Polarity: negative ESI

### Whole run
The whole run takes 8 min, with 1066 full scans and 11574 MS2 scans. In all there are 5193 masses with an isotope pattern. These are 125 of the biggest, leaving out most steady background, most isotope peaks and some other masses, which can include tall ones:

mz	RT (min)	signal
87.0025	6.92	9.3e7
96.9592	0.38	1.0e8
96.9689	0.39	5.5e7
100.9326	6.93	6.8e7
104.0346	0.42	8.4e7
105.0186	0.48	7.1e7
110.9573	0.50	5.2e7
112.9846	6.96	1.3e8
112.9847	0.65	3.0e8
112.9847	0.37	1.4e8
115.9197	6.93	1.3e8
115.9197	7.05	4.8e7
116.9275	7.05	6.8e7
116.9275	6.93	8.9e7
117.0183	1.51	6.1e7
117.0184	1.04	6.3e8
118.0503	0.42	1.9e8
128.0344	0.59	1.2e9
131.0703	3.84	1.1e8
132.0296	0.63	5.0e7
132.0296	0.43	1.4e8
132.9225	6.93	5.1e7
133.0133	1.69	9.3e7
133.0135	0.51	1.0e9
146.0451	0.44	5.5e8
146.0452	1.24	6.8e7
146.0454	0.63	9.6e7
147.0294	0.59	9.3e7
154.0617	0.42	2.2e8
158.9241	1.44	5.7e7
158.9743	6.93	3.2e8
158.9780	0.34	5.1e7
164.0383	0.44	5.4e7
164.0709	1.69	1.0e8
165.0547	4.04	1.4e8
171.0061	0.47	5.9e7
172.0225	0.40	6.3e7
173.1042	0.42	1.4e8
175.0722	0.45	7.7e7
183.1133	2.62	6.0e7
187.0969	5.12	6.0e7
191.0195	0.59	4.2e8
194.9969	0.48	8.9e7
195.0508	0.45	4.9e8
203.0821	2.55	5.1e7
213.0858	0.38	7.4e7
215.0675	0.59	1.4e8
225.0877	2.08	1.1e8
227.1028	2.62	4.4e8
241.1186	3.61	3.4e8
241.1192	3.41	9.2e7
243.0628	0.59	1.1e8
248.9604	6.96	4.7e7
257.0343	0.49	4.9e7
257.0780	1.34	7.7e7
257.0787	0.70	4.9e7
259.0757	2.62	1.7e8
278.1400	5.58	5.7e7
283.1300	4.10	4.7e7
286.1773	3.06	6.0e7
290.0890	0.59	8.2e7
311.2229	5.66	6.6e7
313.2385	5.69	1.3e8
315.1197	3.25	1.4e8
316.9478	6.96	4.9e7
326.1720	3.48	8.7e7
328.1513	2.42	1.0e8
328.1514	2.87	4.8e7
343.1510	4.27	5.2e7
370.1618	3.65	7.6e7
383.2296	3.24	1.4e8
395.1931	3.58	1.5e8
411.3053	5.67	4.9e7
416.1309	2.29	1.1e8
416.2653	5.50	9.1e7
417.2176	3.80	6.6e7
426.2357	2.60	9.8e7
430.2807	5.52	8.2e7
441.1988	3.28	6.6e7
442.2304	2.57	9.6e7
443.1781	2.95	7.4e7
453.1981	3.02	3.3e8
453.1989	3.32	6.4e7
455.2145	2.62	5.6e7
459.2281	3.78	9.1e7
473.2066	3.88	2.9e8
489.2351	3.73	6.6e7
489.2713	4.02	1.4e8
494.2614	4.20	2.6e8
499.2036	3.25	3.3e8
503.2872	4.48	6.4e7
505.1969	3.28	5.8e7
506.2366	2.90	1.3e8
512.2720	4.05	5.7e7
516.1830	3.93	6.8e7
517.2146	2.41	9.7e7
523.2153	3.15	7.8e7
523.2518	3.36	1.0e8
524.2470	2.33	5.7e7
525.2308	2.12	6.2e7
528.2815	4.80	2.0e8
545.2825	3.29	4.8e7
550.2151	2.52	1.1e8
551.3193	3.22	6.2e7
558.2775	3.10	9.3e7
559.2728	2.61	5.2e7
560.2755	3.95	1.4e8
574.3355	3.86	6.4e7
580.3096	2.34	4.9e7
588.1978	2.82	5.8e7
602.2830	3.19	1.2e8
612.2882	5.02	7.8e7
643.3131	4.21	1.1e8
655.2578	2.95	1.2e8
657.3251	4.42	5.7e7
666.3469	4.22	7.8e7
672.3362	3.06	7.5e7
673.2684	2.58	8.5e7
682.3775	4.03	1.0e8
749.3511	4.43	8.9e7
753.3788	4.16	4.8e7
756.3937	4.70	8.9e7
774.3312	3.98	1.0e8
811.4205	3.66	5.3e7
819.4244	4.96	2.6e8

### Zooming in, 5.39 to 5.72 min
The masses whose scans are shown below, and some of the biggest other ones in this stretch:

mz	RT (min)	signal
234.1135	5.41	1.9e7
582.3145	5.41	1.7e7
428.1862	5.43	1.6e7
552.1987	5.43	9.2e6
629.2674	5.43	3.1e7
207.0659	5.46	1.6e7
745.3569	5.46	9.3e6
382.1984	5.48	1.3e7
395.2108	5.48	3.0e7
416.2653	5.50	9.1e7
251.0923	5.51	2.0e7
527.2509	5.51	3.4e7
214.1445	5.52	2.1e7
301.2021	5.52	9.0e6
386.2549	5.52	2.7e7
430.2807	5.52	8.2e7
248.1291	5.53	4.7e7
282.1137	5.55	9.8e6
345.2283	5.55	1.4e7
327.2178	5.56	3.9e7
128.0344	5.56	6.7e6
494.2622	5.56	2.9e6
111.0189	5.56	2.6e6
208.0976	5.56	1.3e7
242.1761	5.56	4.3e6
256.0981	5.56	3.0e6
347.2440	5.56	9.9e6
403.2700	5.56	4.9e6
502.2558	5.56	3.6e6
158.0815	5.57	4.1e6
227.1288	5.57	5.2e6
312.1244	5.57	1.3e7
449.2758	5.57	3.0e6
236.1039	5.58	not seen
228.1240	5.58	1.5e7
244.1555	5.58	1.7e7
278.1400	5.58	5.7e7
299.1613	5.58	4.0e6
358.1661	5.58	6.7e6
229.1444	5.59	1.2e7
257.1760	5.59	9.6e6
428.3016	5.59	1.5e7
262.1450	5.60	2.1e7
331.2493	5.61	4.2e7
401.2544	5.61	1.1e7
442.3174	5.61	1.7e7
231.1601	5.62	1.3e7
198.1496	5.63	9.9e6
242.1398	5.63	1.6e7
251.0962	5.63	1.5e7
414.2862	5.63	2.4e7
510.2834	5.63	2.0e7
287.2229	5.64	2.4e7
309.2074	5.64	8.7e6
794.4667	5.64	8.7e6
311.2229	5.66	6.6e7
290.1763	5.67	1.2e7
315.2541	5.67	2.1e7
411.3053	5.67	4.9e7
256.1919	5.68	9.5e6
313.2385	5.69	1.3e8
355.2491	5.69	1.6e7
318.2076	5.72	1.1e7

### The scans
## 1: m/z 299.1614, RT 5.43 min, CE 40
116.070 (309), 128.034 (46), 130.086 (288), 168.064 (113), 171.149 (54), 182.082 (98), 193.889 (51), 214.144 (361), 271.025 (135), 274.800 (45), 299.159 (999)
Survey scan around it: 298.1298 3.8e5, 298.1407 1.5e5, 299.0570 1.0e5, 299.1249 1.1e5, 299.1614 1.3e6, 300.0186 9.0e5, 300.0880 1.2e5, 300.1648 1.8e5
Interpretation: Best ion formula, uncertain: C14H23N2O5-. Estimated probability 0.51.
Peak assignments:
  299.159: precursor
  214.144: C11H20NO3- (loss of C3H3NO2)
  182.082: C9H12NO3-
  171.149: C9H19N2O-
  168.064: C8H10NO3-
  130.086: C6H12NO2-
  128.034: C5H6NO3-
  116.070: C5H10NO2-

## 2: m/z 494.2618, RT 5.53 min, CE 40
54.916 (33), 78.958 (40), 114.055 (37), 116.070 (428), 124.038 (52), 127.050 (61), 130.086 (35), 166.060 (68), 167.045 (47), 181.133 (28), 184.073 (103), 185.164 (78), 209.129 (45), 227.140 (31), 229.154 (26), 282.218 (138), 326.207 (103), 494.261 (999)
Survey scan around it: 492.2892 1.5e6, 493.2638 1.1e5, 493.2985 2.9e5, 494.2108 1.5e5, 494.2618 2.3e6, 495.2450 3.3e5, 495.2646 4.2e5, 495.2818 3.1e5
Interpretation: C23H36N5O7-; most likely C23H37N5O7 as [M-H]-. No structure assigned. Estimated probability 0.96. Class: Polypeptides.
Peak assignments:
  494.261: precursor
  326.207: C16H28N3O4-
  229.154: C11H21N2O3-
  227.140: C11H19N2O3-
  209.129: C11H17N2O2-
  185.164: C10H21N2O-
  181.133: C10H17N2O-
  167.045: C7H7N2O3-
  166.060: C7H8N3O2-
  130.086: C6H12NO2-
  127.050: C5H7N2O2-
  124.038: C6H6NO2-
  116.070: C5H10NO2-
  114.055: C5H8NO2-

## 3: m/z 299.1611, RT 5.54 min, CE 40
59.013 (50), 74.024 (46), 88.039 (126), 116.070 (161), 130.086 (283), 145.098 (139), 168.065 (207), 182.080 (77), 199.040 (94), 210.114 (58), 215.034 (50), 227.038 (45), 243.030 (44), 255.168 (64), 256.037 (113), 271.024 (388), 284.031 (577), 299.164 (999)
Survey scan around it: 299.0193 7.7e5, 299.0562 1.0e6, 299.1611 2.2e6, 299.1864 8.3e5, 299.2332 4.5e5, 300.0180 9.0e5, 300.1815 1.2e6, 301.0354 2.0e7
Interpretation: By mass alone: 116.070 C5H10NO2-, 88.039 C3H6NO2-, 74.024 C2H4NO2-, 59.013 C2H3O2-. The spectrum may be mixed.

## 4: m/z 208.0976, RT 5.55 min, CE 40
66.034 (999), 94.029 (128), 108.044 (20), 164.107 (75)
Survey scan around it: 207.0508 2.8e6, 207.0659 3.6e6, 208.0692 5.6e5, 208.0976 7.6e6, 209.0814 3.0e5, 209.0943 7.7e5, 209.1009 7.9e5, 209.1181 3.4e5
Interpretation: C11H14NO3-; most likely C11H15NO3 as [M-H]-. No structure assigned. Estimated probability 0.75.
Peak assignments:
  164.107: C10H14NO- (loss of CO2)
  94.029: C5H4NO-
  66.034: C4H4N-

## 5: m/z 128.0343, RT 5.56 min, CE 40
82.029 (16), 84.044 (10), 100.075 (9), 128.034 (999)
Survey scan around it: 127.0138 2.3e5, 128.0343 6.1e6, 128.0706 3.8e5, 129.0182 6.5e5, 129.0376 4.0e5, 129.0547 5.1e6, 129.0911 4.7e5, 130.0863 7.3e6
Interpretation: Composition C5H6NO3-; not identified further. Estimated probability 0.97. Class: Carboxylic acids and derivatives.
Peak assignments:
  128.034: precursor
  84.044: C4H6NO- (loss of CO2)
  82.029: C4H4NO- (loss of CH2O2)

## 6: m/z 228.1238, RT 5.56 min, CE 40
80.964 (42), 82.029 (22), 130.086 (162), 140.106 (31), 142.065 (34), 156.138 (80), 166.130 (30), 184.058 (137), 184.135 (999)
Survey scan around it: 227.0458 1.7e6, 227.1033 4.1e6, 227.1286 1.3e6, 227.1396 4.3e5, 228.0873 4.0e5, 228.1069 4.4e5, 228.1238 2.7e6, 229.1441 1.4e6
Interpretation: Best ion formula, uncertain: C11H18NO4-. A better scan would help confirm this.

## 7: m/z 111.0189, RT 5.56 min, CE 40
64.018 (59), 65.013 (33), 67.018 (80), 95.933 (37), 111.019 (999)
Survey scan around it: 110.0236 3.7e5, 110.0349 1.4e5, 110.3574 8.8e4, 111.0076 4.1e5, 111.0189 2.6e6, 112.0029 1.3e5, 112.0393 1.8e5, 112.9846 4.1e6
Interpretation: Best ion formula, uncertain: C4H3N2O2-. A better scan would help confirm this.

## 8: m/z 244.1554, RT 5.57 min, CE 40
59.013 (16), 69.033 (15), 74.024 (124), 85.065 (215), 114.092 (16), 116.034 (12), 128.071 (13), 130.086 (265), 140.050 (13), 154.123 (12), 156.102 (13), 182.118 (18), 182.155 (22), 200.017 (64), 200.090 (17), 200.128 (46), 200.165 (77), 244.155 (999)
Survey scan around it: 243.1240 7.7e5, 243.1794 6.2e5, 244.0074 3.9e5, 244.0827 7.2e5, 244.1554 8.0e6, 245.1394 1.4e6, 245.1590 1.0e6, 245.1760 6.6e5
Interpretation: C12H22NO4-; most likely C12H23NO4 as [M-H]-. No structure assigned. Estimated probability 0.98. Class: Carboxylic acids and derivatives.
Peak assignments:
  244.155: precursor
  200.165: C11H22NO2- (loss of CO2)
  200.128: C10H18NO3- (loss of C2H4O)
  200.090: C9H14NO4- (loss of C3H8)
  182.118: C10H16NO2- (loss of C2H6O2)
  156.102: C8H14NO2- (loss of C4H8O2)
  154.123: C9H16NO- (loss of C3H6O3)
  130.086: C6H12NO2-
  128.071: C6H10NO2-
  116.034: C4H6NO3-
  114.092: C6H12NO-
  85.065: C5H9O-
  74.024: C2H4NO2-
  69.033: C4H5O-
  59.013: C2H3O2-
Structure candidates for C12H23NO4 [M-H]-, most likely first:
  CC(C)CC(O)C(=O)NC(CC(C)C)C(=O)O (0.21)
  not listed (0.79)

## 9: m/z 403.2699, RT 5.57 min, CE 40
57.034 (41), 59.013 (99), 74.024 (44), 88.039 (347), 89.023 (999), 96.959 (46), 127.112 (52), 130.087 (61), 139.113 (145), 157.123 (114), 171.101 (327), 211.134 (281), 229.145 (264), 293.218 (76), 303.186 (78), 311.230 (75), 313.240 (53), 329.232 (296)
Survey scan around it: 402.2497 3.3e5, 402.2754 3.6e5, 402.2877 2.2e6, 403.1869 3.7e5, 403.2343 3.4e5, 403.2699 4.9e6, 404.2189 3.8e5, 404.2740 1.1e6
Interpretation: By mass alone: 157.123 C9H17O2-, 130.087 C6H12NO2-, 89.023 C3H5O3-, 88.039 C3H6NO2-, 59.013 C2H3O2-. Often a marker: 89.023 (lactate); isomers are possible. Ranked ion formulas (unconfirmed): C22H35N4O3-, score 0.26.

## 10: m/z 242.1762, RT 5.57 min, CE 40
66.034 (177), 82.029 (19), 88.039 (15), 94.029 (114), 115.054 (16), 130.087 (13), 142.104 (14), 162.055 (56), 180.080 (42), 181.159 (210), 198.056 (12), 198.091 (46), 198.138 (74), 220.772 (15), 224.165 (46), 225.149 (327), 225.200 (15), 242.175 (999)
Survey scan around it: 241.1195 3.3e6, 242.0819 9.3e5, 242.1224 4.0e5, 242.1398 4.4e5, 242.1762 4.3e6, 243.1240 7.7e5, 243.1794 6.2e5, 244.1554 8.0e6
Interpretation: Best ion formula, uncertain: C13H24NO3-. Estimated probability 0.72.
Peak assignments:
  242.175: precursor
  225.149: C13H21O3- (loss of NH3)
  224.165: C13H22NO2- (loss of H2O)
  181.159: C12H21O- (loss of CH3NO2)
  115.054: C9H7-
  94.029: C5H4NO-
  88.039: C3H6NO2-
  82.029: C4H4NO-
  66.034: C4H4N-
Structure candidates for C13H25NO3 [M-H]-, most likely first:
  2-amino-4-oxotridecanoic acid, CCCCCCCCCC(=O)CC(N)C(=O)O (0.10)
  13-amino-13-oxotridecanoic acid, NC(=O)CCCCCCCCCCCC(=O)O (in silico) (0.03)
  not listed (0.87)

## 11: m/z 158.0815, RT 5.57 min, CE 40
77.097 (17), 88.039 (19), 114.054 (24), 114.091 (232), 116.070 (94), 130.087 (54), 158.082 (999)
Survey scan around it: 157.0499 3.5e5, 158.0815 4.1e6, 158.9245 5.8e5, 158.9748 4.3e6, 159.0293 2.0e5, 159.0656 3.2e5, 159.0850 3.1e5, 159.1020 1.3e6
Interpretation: Composition C7H12NO3-; not identified further. Estimated probability 1.00. Class: Carboxylic acids and derivatives.
Peak assignments:
  158.082: precursor
  130.087: C6H12NO2- (loss of CO)
  116.070: C5H10NO2- (loss of C2H2O)
  114.091: C6H12NO- (loss of CO2)
  114.054: C5H8NO2- (loss of C2H4O)
  88.039: C3H6NO2- (loss of C4H6O)

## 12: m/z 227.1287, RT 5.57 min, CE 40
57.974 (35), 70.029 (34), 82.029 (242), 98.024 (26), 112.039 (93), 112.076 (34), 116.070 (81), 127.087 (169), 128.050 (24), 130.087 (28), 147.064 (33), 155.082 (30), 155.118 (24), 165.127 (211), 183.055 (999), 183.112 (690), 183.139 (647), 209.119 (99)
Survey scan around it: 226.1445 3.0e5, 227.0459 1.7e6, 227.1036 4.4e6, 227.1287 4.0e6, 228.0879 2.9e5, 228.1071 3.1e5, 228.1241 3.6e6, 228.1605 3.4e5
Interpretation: Best ion formula, uncertain: C12H19O4-. Much of the strong signal is not assigned to this ion. The spectrum may be mixed.

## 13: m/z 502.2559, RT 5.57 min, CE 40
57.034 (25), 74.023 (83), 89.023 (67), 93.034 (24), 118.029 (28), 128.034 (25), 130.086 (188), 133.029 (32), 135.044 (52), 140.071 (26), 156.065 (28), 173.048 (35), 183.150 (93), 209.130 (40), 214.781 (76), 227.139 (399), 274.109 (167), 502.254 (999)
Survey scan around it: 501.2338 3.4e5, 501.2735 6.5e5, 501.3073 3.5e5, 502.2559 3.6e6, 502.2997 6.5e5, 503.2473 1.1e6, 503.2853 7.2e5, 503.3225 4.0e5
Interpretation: Best ion formula, uncertain: C26H36N3O7-. Estimated probability 0.61.
Peak assignments:
  502.254: precursor
  227.139: C11H19N2O3-
  183.150: C10H19N2O-
  156.065: C7H10NO3-
  140.071: C7H10NO2-
  135.044: C8H7O2-
  133.029: C8H5O2-
  130.086: C6H12NO2-
  128.034: C5H6NO3-
  118.029: C7H4NO-
  93.034: C6H5O-
  89.023: C3H5O3-
  74.023: C2H4NO2-
  57.034: C3H5O-

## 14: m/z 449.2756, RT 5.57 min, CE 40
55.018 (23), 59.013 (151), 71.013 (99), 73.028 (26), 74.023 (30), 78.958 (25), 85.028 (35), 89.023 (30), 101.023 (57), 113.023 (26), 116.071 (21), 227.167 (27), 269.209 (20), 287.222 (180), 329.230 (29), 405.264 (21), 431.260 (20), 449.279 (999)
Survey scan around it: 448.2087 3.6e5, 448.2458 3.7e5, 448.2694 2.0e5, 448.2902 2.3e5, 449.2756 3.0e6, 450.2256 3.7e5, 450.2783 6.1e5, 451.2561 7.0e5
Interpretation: Precursor loses H2O to 431.260, C6H10O5 to 287.222, C6H12O6 to 269.209. By mass alone: 116.071 C5H10NO2-, 89.023 C3H5O3-, 74.023 C2H4NO2-, 73.028 C3H5O2-, 71.013 C3H3O2-, 59.013 C2H3O2-, 55.018 C3H3O-. Often a marker: 89.023 (lactate), 74.023 (glycinate); isomers are possible. Ranked ion formulas (unconfirmed): C23H37N4O5-, score 0.12.

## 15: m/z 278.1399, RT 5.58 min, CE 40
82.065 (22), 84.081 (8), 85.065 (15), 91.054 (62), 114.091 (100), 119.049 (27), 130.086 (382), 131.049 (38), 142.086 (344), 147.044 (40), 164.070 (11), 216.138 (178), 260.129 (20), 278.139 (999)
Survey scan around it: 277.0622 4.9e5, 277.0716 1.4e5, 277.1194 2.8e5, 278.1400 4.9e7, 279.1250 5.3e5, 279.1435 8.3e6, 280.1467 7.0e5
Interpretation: C15H20NO4-; most likely C15H21NO4 as [M-H]-. No structure assigned. Estimated probability 0.99. Class: Carboxylic acids and derivatives.
Peak assignments:
  278.139: precursor
  260.129: C15H18NO3- (loss of H2O)
  216.138: C14H18NO- (loss of CH2O3)
  147.044: C9H7O2-
  142.086: C7H12NO2-
  131.049: C9H7O-
  130.086: C6H12NO2-
  119.049: C8H7O-
  114.091: C6H12NO-
  91.054: C7H7-
  82.065: C5H8N-
Structure candidates for C15H21NO4 [M-H]-, most likely first:
  CC(C)CC(NC(=O)C(O)Cc1ccccc1)C(=O)O (in silico) (0.08)
  CC(C)CC(O)C(=O)NC(Cc1ccccc1)C(=O)O (0.05)
  CC(C)C(C(=O)O)N(C)C(=O)C(O)Cc1ccccc1 (0.04)
  CCC(C)C(NC(=O)C(O)Cc1ccccc1)C(=O)O (in silico) (0.04)
  not listed (0.79)

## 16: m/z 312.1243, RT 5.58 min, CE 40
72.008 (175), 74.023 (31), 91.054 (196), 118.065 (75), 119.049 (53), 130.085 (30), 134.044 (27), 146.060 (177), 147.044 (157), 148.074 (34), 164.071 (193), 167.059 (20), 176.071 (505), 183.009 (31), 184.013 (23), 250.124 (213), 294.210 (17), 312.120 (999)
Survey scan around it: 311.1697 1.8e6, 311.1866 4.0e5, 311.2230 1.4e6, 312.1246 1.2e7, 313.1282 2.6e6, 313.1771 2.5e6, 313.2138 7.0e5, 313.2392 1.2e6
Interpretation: Composition C18H18NO4-; not identified further. Estimated probability 0.92.
Peak assignments:
  312.120: precursor
  250.124: C17H16NO- (loss of CH2O3)
  176.071: C10H10NO2-
  164.071: C9H10NO2-
  148.074: C9H10NO-
  147.044: C9H7O2-
  146.060: C9H8NO-
  134.044: C4H8NO4-
  119.049: C8H7O-
  118.065: C8H8N-
  91.054: C7H7-
  74.023: C2H4NO2-
  72.008: C2H2NO2-

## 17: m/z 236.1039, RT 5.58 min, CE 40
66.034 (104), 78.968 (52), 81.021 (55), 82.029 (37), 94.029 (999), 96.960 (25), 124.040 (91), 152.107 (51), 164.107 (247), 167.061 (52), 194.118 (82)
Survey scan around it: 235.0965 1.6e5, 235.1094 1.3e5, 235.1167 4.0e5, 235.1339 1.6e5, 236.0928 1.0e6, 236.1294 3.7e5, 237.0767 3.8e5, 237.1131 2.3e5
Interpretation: Formula C11H15N3O3 ([M-H]-), rings plus double bonds: 6. No structure assigned.
Peak assignments:
  164.107: C10H14NO- (loss of CN2O2)
  152.107: C9H14NO- (loss of C2N2O2)
  124.040: C6H6NO2-
  94.029: C5H4NO-
  66.034: C4H4N-

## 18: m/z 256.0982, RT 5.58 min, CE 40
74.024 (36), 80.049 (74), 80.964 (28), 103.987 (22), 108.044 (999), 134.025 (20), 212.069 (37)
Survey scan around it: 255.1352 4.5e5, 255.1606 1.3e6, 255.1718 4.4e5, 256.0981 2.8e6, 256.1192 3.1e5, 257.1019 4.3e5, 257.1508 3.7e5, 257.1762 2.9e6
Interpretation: Best ion formula, uncertain: C15H14NO3-. Estimated probability 0.68.
Peak assignments:
  108.044: C6H6NO-
  80.049: C5H6N-
Structure candidates for C15H15NO3 [M-H]-, most likely first:
  2-ethoxy-N-(2-hydroxyphenyl)benzamide, CCOc1ccccc1C(=O)Nc1ccccc1O (0.12)
  not listed (0.88)

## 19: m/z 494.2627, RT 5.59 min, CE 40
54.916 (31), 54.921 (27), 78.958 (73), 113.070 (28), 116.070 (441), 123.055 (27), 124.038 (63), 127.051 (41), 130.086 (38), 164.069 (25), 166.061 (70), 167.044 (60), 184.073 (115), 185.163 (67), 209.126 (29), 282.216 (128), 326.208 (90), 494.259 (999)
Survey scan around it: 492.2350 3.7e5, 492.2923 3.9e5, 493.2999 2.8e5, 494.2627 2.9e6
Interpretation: C23H36N5O7-; most likely C23H37N5O7 as [M-H]-. No structure assigned. Estimated probability 0.96. Class: Polypeptides.
Peak assignments:
  494.259: precursor
  282.216: C15H28N3O2-
  167.044: C7H7N2O3-
  166.061: C7H8N3O2-
  164.069: C9H10NO2-
  130.086: C6H12NO2-
  127.051: C5H7N2O2-
  123.055: C6H7N2O-
  116.070: C5H10NO2-
  113.070: C5H9N2O-

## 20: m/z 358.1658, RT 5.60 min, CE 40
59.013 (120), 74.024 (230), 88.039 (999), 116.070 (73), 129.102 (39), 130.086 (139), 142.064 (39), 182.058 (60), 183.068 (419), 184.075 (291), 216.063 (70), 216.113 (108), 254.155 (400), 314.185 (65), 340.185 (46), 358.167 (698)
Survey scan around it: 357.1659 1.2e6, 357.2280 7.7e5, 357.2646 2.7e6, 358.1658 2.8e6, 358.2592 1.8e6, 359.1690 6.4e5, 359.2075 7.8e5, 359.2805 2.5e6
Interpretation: Ranked ion formulas (unconfirmed): C20H24NO5-, score 0.90. The first would be C20H25NO5 as [M-H]-. If C20H24NO5-: assigned product ions: 254.155 C17H20NO-, 216.063 C12H10NO3-, 184.075 C12H10NO-, 182.058 C12H8NO-, 130.086 C6H12NO2-, 116.070 C5H10NO2-, 88.039 C3H6NO2-, 74.024 C2H4NO2-, 59.013 C2H3O2-.

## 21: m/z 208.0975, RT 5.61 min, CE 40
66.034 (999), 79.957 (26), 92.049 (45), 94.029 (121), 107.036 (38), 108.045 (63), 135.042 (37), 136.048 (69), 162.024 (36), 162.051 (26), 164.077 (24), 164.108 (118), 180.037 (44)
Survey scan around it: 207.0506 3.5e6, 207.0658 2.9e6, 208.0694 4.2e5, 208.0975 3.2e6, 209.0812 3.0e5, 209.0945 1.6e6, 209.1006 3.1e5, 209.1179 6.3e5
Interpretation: C11H14NO3-; most likely C11H15NO3 as [M-H]-. No structure assigned. Estimated probability 0.80.
Peak assignments:
  164.108: C10H14NO- (loss of CO2)
  108.045: C6H6NO-
  94.029: C5H4NO-
  92.049: C6H6N-
  66.034: C4H4N-

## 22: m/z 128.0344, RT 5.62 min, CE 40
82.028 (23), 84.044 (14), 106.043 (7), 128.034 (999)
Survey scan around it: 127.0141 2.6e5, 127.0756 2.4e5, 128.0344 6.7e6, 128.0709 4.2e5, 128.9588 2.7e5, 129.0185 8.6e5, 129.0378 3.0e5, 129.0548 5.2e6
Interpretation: Composition C5H6NO3-; not identified further. Possibly formed in the source. Estimated probability 0.93.
Peak assignments:
  128.034: precursor
  84.044: C4H6NO- (loss of CO2)
  82.028: C4H4NO- (loss of CH2O2)

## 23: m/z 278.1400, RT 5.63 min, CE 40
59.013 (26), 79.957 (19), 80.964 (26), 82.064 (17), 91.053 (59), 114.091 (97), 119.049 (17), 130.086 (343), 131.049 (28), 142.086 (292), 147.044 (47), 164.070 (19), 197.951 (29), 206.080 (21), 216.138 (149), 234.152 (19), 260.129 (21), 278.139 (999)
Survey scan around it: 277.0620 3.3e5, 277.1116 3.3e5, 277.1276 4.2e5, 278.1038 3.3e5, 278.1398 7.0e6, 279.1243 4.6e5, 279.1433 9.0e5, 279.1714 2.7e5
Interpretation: Composition C15H20NO4-; not identified further. Estimated probability 1.00. Class: Carboxylic acids and derivatives.
Peak assignments:
  278.139: precursor
  260.129: C15H18NO3- (loss of H2O)
  216.138: C14H18NO- (loss of CH2O3)
  206.080: C11H12NO3- (loss of C4H8O)
  164.070: C9H10NO2-
  147.044: C9H7O2-
  142.086: C7H12NO2-
  131.049: C9H7O-
  130.086: C6H12NO2-
  119.049: C8H7O-
  114.091: C6H12NO-
  91.053: C7H7-
  82.064: C5H8N-
  59.013: C2H3O2-

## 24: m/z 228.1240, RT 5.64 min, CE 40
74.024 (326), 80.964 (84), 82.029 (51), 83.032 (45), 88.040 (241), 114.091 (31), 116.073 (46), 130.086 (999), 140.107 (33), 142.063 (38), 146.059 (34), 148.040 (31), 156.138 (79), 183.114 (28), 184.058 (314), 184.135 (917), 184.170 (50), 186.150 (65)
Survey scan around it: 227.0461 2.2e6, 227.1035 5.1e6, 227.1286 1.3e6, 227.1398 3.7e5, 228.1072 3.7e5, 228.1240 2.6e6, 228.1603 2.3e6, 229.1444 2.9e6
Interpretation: C11H18NO4-; most likely C11H19NO4 as [M-H]-. No structure assigned. Estimated probability 0.85. Class: Carboxylic acids and derivatives. The spectrum may be mixed.
Peak assignments:
  156.138: C9H18NO- (loss of C2O3)
  130.086: C6H12NO2- (loss of C5H6O2)
  88.040: C3H6NO2-
  82.029: C4H4NO-
  74.024: C2H4NO2-

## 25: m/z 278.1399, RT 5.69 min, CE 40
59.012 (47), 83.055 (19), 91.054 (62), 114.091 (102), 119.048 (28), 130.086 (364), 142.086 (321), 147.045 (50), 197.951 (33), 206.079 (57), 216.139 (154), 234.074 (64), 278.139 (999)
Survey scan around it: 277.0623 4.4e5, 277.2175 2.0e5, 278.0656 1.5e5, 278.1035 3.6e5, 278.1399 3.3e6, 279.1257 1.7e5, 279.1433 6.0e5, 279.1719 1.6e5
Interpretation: Composition C15H20NO4-; not identified further. Estimated probability 1.00. Class: Carboxylic acids and derivatives.
Peak assignments:
  278.139: precursor
  234.074: C12H12NO4- (loss of C3H8)
  216.139: C14H18NO- (loss of CH2O3)
  147.045: C9H7O2-
  142.086: C7H12NO2-
  130.086: C6H12NO2-
  119.048: C8H7O-
  114.091: C6H12NO-
  91.054: C7H7-
  59.012: C2H3O2-

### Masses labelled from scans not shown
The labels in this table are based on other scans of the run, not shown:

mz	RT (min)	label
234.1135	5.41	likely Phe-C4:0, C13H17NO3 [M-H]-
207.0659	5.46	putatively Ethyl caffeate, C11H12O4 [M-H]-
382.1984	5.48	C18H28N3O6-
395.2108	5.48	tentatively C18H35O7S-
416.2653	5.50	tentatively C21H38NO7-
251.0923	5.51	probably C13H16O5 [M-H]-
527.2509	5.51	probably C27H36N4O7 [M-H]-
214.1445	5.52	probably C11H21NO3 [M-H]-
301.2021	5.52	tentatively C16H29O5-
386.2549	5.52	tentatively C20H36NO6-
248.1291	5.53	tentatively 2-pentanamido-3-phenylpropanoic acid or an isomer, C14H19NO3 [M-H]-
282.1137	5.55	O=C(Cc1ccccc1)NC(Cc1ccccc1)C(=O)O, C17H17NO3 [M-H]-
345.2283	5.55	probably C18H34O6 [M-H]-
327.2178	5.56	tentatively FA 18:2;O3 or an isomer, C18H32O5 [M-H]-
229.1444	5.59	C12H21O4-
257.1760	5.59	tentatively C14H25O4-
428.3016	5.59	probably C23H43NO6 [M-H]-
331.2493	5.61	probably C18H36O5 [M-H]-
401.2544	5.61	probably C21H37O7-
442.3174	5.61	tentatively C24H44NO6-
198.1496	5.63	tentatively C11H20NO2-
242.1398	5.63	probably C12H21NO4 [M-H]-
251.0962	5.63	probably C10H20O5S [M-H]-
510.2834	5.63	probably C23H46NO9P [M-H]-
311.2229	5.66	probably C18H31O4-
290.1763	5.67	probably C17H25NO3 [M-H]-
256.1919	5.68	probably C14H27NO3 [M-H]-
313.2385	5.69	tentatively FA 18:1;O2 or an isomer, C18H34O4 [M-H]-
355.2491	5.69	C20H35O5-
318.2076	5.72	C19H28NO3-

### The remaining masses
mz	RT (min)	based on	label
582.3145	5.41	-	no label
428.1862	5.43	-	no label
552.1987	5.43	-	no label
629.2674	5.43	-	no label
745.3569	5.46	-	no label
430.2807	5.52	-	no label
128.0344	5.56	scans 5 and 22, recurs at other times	C5H6NO3- (perhaps background, or a peak's tail)
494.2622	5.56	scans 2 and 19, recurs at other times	probably C23H37N5O7 [M-H]- (perhaps background, or a peak's tail)
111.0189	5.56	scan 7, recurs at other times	tentatively C4H3N2O2- (perhaps background, or a peak's tail)
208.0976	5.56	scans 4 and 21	probably C11H15NO3 [M-H]-
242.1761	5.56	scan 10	tentatively C13H24NO3-
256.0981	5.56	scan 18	tentatively C15H14NO3-
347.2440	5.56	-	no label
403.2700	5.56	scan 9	no label
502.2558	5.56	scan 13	tentatively C26H36N3O7-
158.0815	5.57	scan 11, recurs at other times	C7H12NO3- (perhaps background, or a peak's tail)
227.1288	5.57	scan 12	tentatively C12H19O4- (the spectrum may be mixed)
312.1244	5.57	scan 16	C18H18NO4-
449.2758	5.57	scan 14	no label
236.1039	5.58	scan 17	probably C11H15N3O3 [M-H]- (not in the survey scan, so doubtful)
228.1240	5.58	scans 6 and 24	probably C11H19NO4 [M-H]- (the spectrum may be mixed)
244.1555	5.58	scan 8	probably C12H23NO4 [M-H]-
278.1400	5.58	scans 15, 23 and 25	probably C15H21NO4 [M-H]-
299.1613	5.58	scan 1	tentatively C14H23N2O5-
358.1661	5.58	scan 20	no label
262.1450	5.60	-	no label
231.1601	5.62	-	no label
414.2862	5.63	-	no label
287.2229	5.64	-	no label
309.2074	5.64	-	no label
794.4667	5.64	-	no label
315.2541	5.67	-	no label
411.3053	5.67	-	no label